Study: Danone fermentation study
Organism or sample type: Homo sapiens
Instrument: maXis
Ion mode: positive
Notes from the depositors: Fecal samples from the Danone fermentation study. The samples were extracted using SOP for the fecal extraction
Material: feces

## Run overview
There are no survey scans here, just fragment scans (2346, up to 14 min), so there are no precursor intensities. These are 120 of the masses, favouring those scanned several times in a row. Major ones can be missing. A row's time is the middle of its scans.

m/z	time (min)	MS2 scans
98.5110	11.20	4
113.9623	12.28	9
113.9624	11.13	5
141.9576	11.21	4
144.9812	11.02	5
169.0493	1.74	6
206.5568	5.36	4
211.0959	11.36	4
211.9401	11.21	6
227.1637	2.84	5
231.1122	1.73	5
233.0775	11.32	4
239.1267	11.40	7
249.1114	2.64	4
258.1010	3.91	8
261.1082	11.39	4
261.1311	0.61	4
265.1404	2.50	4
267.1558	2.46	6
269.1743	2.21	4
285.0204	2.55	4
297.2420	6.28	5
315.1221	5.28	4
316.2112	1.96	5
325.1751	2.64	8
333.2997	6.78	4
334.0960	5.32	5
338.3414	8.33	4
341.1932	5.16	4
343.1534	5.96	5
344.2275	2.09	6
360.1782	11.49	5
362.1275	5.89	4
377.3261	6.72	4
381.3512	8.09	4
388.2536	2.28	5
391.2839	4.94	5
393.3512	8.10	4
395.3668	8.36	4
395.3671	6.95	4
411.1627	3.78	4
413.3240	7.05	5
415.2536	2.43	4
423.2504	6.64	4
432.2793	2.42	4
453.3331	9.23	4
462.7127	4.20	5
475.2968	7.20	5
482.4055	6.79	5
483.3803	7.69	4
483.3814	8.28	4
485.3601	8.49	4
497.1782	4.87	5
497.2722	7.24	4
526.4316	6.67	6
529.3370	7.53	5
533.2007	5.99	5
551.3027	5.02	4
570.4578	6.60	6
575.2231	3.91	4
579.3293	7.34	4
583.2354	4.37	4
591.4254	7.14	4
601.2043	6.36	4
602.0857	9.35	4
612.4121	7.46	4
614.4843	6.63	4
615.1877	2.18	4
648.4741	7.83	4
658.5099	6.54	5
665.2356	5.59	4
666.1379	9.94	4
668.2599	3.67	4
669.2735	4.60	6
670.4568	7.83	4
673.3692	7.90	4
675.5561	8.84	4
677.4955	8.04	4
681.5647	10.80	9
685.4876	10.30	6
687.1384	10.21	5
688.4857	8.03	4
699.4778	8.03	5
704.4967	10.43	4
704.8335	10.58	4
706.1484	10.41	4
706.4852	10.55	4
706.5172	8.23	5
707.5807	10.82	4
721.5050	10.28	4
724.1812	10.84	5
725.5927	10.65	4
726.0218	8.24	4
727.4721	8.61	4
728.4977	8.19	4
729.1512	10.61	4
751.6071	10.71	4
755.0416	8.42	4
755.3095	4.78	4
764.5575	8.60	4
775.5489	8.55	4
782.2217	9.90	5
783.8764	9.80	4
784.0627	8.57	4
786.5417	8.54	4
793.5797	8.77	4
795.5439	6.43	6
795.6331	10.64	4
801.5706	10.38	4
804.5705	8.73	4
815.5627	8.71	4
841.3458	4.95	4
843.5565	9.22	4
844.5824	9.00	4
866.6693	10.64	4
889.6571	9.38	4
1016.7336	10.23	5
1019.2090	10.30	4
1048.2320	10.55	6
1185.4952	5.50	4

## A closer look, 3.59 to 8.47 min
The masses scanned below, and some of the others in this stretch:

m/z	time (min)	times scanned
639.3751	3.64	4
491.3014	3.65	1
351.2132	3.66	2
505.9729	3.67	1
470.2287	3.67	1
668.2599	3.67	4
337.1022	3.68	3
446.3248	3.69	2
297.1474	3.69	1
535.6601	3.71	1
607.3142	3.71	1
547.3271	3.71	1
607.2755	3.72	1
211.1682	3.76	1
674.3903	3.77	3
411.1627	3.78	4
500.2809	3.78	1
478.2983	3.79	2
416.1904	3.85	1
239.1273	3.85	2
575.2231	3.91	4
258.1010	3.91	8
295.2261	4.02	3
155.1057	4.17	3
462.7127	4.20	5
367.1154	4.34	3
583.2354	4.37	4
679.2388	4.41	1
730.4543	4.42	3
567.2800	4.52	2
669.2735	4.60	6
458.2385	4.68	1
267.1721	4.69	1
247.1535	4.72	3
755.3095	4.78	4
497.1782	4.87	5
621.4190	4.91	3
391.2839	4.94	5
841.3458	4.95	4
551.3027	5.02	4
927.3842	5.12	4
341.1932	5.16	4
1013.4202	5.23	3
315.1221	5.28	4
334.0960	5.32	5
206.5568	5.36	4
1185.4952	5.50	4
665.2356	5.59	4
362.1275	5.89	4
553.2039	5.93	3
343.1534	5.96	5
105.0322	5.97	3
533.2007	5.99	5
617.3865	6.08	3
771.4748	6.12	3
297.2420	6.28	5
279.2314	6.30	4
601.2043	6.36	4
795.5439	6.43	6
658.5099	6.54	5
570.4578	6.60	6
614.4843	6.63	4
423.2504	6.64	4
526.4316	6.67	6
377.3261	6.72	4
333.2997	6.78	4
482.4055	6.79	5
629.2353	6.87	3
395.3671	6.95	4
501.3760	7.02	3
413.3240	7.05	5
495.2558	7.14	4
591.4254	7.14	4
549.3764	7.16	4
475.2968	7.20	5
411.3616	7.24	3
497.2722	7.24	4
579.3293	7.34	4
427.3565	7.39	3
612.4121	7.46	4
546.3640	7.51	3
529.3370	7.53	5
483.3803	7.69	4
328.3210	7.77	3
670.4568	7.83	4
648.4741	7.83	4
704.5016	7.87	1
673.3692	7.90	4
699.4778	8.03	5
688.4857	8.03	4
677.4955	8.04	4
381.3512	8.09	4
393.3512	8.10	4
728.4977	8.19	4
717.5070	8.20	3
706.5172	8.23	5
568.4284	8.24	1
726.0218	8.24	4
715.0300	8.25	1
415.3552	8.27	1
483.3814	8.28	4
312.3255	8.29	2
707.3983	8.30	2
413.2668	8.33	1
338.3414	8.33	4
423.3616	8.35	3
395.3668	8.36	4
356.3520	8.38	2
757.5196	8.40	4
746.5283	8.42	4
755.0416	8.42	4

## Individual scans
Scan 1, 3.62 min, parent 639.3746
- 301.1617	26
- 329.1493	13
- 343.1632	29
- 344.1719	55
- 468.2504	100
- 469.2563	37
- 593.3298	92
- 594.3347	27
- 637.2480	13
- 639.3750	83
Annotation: Likely formula C35H50N4O7 ([M+H]+, ion C35H51N4O7+). (p = 0.87). Class: Tetrapyrroles and derivatives. A better scan would help confirm this.
Fragment ions:
- 301.1617 C13H23N3O5+•
- 329.1493 C18H21N2O4+
- 343.1632 C19H23N2O4+
- 468.2504 C26H34N3O5+
- 593.3298 C33H45N4O6+
- 639.3750 C35H51N4O7+ precursor

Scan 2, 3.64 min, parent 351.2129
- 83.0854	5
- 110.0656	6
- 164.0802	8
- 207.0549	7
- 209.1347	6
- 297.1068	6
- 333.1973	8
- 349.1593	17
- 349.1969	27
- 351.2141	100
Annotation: Tentative composition C18H32NaO5+. A better scan would help confirm this.

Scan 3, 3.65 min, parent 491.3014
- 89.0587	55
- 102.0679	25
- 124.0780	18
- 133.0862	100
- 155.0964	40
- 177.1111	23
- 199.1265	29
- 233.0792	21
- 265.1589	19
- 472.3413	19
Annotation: Low-mass fragments fit 133.0862 C6H13O3+, 89.0587 C4H9O2+.

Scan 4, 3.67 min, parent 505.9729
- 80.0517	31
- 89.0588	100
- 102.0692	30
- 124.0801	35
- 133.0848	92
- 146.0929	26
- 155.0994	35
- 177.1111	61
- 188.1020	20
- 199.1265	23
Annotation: Low-mass fragments fit 89.0588 C4H9O2+.

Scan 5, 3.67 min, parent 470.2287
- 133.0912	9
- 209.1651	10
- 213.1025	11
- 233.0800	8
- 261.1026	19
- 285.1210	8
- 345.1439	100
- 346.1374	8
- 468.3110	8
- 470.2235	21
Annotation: Formula candidates: C25H32N3O6+, score 0.10.

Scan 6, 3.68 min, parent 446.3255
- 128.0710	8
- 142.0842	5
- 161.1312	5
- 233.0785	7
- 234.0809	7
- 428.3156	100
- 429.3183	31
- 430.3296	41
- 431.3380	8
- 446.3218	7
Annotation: The ion is C27H44NO4+. A better scan would help confirm this. (p = 0.97).
Fragment ions:
- 128.0710 C6H10NO2+
- 428.3156 C27H42NO3+
- 446.3218 C27H44NO4+ precursor

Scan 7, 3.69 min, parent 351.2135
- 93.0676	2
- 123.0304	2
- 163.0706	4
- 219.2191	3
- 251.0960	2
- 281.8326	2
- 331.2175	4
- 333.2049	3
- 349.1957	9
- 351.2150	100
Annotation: Tentative composition C18H32NaO5+. A better scan would help confirm this.

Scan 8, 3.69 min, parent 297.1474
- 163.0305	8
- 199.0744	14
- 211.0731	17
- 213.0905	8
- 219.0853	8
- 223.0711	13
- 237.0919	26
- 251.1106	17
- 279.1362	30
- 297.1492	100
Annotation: Tentative composition C19H21O3+.

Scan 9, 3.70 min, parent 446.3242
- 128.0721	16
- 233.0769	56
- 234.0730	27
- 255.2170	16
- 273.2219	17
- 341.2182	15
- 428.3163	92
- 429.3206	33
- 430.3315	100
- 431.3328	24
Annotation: The ion is C27H44NO4+. A better scan would help confirm this.

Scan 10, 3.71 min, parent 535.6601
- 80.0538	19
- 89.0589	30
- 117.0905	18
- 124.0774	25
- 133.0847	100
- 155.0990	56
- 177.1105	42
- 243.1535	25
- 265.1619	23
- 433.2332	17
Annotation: Low-mass fragments fit 89.0589 C4H9O2+.

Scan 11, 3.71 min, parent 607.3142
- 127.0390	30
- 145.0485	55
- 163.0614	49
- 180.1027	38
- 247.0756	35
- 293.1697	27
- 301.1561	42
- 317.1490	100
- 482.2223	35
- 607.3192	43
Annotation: Tentative composition C33H43N4O7+. A better scan would help confirm this. (p = 0.74).
Fragment ions:
- 127.0390 C6H7O3+
- 145.0485 C6H9O4+
- 163.0614 C7H7N4O+
- 180.1027 C10H14NO2+
- 247.0756 C17H11O2+
- 293.1697 C12H25N2O6+
- 301.1561 C20H19N3+•
- 317.1490 C17H21N2O4+

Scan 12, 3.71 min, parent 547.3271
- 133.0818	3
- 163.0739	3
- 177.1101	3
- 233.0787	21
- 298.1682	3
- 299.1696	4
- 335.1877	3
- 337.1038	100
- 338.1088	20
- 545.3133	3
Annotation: Tentative composition C32H43N4O4+. A better scan would help confirm this. (p = 0.63).
Fragment ions:
- 233.0787 C11H11N3O3+•
- 337.1038 C18H15N3O4+•

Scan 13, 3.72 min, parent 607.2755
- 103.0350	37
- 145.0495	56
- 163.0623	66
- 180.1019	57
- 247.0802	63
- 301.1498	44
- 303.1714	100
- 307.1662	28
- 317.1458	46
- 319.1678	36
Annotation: The ion is C31H43O12+. A better scan would help confirm this.

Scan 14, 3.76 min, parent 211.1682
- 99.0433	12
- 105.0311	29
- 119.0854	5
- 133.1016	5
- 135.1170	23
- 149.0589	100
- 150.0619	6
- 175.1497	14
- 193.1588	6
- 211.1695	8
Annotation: The ion is C13H23O2+. A better scan would help confirm this. Much of the strong signal is not assigned to this ion.

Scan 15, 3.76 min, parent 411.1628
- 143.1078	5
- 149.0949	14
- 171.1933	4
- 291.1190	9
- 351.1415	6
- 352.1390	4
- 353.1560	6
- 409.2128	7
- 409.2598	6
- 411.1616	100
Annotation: Mass differences fit C2H4O2 to 351.1415.

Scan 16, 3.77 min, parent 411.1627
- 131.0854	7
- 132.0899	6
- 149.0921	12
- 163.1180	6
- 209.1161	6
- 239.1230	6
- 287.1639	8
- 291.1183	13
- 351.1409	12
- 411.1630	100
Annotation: Tentative composition C18H28NaO9+. A better scan would help confirm this.

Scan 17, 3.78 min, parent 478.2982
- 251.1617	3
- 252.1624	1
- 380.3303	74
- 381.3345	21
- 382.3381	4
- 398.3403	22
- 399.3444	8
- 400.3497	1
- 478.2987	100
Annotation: Tentative composition C27H44NO4S+. (p = 0.63).
Fragment ions:
- 380.3303 C27H42N+
- 398.3403 C27H44NO+
- 478.2987 C27H44NO4S+ precursor

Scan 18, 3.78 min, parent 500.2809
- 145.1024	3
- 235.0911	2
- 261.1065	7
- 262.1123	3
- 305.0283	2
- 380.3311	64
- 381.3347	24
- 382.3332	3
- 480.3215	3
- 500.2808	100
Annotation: Tentative composition C27H43NNaO4S+.

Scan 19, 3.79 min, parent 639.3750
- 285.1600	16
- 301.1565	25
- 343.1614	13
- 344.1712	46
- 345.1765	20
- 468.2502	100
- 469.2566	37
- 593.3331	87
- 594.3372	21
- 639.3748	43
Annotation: Likely formula C35H50N4O7 ([M+H]+, ion C35H51N4O7+). (p = 0.89).
Fragment ions:
- 285.1600 C17H21N2O2+
- 301.1565 C20H19N3+•
- 343.1614 C14H23N4O6+
- 344.1712 C16H26NO7+
- 468.2502 C26H34N3O5+
- 469.2566 C28H37O6+
- 593.3331 C33H45N4O6+
- 639.3748 C35H51N4O7+ precursor

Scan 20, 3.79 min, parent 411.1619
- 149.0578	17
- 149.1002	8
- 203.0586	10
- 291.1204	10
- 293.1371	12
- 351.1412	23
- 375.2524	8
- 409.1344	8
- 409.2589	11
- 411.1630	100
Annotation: Tentative composition C18H28NaO9+.

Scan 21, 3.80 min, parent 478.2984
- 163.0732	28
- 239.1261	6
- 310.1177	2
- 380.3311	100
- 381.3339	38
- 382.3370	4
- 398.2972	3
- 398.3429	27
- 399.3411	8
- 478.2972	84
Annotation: Tentative composition C27H44NO4S+. (p = 0.81).
Fragment ions:
- 239.1261 C13H19O4+
- 380.3311 C27H42N+
- 398.3429 C27H44NO+
- 478.2972 C27H44NO4S+ precursor

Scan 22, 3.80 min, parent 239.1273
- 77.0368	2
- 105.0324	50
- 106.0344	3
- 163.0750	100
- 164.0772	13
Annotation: Likely formula C13H18O4 ([M+H]+, ion C13H19O4+). (p = 0.91). Class: Benzene and substituted derivatives. A better scan would help confirm this.
Fragment ions:
- 105.0324 C7H5O+
- 163.0750 C10H11O2+

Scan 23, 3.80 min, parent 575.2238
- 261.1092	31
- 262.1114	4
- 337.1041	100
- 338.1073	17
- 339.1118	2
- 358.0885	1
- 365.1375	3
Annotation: Tentative composition C31H36NaO9+. (p = 0.60).
Fragment ions:
- 261.1092 C13H18NaO4+
- 337.1041 C18H18NaO5+

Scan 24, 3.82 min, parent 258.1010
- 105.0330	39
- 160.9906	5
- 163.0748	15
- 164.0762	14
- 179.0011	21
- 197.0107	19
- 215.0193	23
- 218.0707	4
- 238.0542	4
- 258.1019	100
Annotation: Probably not a sample metabolite as such: calcium adduct ion, CaC10H20NO4+. (p = 0.52)

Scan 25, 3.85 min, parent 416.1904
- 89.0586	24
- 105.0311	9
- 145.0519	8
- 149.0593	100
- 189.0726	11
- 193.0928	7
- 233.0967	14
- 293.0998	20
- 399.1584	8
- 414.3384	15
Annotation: Tentative composition C20H26N5O5+. A better scan would help confirm this. (p = 0.75).
Fragment ions:
- 149.0593 C9H9O2+
- 193.0928 C5H13N4O4+
- 233.0967 C17H13O+
- 293.0998 C13H15N3O5+•

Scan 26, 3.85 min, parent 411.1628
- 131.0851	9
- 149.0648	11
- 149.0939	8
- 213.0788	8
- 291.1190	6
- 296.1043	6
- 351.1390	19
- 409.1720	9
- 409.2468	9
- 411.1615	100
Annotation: Tentative composition C18H28NaO9+. A better scan would help confirm this.

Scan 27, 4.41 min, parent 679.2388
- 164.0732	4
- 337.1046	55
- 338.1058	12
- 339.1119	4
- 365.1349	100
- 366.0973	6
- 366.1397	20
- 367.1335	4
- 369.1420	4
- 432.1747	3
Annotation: Formula only (level 4): C27H43N4O12PS, [M+H]+.
Fragment ions:
- 164.0732 C6H14NO2S+

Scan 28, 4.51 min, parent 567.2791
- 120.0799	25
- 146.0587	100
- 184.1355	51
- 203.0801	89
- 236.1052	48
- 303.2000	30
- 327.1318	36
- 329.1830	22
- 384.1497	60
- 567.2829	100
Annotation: Low-mass fragments fit 120.0799 C8H10N+.

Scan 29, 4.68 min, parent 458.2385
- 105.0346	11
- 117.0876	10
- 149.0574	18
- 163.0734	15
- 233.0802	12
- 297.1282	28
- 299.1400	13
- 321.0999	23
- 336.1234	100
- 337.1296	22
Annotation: Unknown.

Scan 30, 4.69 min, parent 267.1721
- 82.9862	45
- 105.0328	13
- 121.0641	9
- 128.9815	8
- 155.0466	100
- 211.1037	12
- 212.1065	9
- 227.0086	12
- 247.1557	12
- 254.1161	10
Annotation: The ion is C12H28O4P+. (p = 0.97).
Fragment ions:
- 121.0641 C8H9O+
- 155.0466 C4H12O4P+
Candidates for C12H27O4P [M+H]+, with the chance of each:
- Triisobutyl phosphate, CC(C)COP(=O)(OCC(C)C)OCC(C)C, p=15%
- Tributyl phosphate, CCCCOP(=O)(OCCCC)OCCCC, p=10%
- other, p=75%

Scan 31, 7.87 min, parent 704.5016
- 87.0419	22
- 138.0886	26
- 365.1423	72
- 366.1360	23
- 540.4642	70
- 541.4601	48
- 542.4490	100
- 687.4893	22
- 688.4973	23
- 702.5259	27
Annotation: Mass differences fit C6H10O5 to 542.4490.

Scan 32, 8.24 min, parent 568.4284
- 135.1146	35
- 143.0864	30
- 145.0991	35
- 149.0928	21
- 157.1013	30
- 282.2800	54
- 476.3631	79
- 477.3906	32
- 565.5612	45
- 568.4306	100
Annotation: Low-mass fragments fit 157.1013 C12H13+.

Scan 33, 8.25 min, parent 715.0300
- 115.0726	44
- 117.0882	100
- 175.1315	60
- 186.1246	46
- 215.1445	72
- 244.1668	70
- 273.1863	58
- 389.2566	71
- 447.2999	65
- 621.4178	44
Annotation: Unassigned.

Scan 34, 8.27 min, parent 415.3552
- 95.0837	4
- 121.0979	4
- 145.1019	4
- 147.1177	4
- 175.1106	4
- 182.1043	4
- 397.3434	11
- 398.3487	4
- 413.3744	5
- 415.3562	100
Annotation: Tentative composition C28H47O2+. A better scan would help confirm this.

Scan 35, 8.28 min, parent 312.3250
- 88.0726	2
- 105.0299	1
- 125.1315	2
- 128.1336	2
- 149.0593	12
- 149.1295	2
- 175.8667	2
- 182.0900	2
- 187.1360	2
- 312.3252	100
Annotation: Tentative composition C20H42NO+. A better scan would help confirm this.

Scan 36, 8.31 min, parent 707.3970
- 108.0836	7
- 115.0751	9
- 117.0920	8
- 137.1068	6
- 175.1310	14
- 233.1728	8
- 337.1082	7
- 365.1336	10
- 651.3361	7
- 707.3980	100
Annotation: Mass differences fit C4H8 to 651.3361. Low-mass fragments fit 137.1068 C8H13N2+.

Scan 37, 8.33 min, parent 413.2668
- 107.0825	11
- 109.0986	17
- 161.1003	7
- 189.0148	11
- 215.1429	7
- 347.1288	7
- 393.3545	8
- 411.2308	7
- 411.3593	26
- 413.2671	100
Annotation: Tentative composition C24H38NaO4+.

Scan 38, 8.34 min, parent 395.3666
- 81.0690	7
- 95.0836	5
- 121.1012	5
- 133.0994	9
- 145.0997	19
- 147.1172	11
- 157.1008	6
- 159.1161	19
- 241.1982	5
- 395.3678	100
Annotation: Tentative composition C29H47+. (p = 0.88).
Fragment ions:
- 81.0690 C6H9+
- 121.1012 C9H13+
- 147.1172 C11H15+
- 157.1008 C12H13+
- 159.1161 C12H15+
- 395.3678 C29H47+ precursor
Candidates, with the chance of each:
- Ikshusterol, CCC(CCC(C)C1CCC2C3C(O)C=C4CC(O)CCC4(C)C3CCC12C)C(C)C as [M+H-2H2O]+, p=19%
- Stigmast-4-ene-3,6-diol, CCC(CCC(C)C1CCC2C3CC(O)C4=CC(O)CCC4(C)C3CCC12C)C(C)C as [M+H-2H2O]+, p=4%
- CCC(CCC(C)C1CCC2C3C=CC4=CC=CCC4(C)C3CCC12C)C(C)C as [M+H]+, p=4%
- other, p=73%

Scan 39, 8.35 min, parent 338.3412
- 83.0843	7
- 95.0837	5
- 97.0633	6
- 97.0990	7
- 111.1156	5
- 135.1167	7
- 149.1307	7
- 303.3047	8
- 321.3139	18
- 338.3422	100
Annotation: The ion is C22H44NO+. A better scan would help confirm this.

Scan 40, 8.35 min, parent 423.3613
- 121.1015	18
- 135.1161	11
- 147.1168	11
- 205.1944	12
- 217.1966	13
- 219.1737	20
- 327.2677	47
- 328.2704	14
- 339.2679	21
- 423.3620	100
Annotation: Likely formula C30H46O ([M+H]+, ion C30H47O+). (p = 0.83).
Fragment ions:
- 121.1015 C9H13+
- 135.1161 C10H15+
- 147.1168 C11H15+
- 205.1944 C15H25+
- 219.1737 C15H23O+
- 327.2677 C23H35O+
- 339.2679 C24H35O+
- 423.3620 C30H47O+ precursor

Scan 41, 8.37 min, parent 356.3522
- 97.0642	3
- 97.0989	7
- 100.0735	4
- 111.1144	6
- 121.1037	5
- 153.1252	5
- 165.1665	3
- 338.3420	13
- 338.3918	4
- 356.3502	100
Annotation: The ion is C22H46NO2+.

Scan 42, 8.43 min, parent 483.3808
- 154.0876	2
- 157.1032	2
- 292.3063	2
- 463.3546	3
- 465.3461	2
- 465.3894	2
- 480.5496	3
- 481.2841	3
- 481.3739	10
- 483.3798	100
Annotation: The ion is C30H52NaO3+. This ion alone may not settle the call.

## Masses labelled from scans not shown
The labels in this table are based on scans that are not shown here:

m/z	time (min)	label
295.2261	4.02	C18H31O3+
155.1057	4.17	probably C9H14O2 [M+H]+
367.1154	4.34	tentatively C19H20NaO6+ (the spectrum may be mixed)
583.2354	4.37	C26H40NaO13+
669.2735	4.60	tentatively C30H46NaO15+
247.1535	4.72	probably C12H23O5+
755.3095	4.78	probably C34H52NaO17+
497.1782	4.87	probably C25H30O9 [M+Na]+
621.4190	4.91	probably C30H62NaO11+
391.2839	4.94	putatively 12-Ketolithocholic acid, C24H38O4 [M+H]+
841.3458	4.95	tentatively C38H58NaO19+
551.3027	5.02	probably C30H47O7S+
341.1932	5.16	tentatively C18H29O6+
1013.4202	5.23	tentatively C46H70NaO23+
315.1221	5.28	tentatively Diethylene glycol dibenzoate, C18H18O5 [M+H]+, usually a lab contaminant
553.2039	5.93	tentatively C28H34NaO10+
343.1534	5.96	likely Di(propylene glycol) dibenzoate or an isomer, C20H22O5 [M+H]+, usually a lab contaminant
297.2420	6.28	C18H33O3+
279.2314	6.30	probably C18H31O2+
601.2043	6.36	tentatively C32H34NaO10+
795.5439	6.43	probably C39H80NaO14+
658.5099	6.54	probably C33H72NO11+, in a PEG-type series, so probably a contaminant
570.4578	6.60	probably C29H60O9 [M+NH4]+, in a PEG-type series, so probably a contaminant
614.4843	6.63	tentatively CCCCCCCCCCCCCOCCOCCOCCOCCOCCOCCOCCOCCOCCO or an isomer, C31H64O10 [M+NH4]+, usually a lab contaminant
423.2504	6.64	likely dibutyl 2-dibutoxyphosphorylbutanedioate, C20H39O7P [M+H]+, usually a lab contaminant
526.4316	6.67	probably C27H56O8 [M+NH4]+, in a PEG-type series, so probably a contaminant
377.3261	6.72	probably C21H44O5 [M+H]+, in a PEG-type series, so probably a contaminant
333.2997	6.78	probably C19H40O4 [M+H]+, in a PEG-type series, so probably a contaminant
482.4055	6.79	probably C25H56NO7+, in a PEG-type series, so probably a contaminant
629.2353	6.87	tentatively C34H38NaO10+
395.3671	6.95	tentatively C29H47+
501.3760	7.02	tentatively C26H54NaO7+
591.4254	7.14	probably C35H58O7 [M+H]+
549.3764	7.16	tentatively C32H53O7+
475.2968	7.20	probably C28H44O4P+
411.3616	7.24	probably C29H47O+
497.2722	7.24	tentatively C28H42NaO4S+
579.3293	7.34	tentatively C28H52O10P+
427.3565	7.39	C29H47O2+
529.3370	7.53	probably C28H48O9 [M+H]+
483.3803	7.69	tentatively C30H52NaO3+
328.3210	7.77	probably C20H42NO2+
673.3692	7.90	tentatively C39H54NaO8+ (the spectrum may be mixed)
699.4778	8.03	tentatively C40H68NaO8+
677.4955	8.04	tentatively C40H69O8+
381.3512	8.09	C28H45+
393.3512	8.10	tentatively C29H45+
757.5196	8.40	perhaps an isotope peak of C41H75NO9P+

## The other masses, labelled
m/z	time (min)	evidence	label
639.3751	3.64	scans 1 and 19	probably C35H50N4O7 [M+H]+
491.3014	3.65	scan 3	unknown
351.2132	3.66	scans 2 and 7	tentatively C18H32NaO5+
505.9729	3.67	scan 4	unknown
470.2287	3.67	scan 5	unknown
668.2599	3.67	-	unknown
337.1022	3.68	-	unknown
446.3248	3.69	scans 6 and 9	probably C27H44NO4+
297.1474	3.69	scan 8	tentatively C19H21O3+
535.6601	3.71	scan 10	unknown
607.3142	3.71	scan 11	tentatively C33H43N4O7+
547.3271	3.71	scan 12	tentatively C32H43N4O4+
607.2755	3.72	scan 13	probably C31H43O12+
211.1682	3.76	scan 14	probably C13H23O2+ (the spectrum may be mixed)
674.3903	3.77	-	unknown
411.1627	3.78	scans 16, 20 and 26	tentatively C18H28NaO9+
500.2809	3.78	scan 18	tentatively C27H43NNaO4S+
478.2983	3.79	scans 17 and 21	tentatively C27H44NO4S+
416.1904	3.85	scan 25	tentatively C20H26N5O5+
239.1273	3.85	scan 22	probably C13H18O4 [M+H]+
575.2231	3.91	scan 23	tentatively C31H36NaO9+
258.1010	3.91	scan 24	probably a calcium adduct ion
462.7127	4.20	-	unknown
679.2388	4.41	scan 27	probably C27H43N4O12PS [M+H]+
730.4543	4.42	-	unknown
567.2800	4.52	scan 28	unknown
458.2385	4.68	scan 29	unknown
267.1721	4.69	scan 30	C12H28O4P+
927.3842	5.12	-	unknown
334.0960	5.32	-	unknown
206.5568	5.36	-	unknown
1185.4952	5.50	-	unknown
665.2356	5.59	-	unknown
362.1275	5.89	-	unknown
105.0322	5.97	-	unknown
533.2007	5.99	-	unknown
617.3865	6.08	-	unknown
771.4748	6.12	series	likely a PEG-type polymer or detergent, in a series 44.026 Da apart in neutral mass
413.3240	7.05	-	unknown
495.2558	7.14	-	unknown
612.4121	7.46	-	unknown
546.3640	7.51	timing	probably [M+NH4]+ of the molecule that gives 529.3370 (C28H48O9)
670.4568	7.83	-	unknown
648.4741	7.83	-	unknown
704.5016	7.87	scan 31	unknown
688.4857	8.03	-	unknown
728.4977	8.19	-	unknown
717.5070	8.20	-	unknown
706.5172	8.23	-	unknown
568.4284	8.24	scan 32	unknown
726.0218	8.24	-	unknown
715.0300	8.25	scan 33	unknown
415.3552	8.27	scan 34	tentatively C28H47O2+
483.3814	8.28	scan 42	probably C30H52NaO3+
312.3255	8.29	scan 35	tentatively C20H42NO+
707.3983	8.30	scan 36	unknown
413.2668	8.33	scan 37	tentatively C24H38NaO4+
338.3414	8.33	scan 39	probably C22H44NO+
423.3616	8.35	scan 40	probably C30H46O [M+H]+
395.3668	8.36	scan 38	tentatively C29H47+
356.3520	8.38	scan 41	probably C22H46NO2+
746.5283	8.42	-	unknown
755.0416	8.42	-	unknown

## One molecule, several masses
- At 7.53 min, 2 masses probably come from one molecule, C28H48O9: 529.3370 [M+H]+ and 546.3640 [M+NH4]+.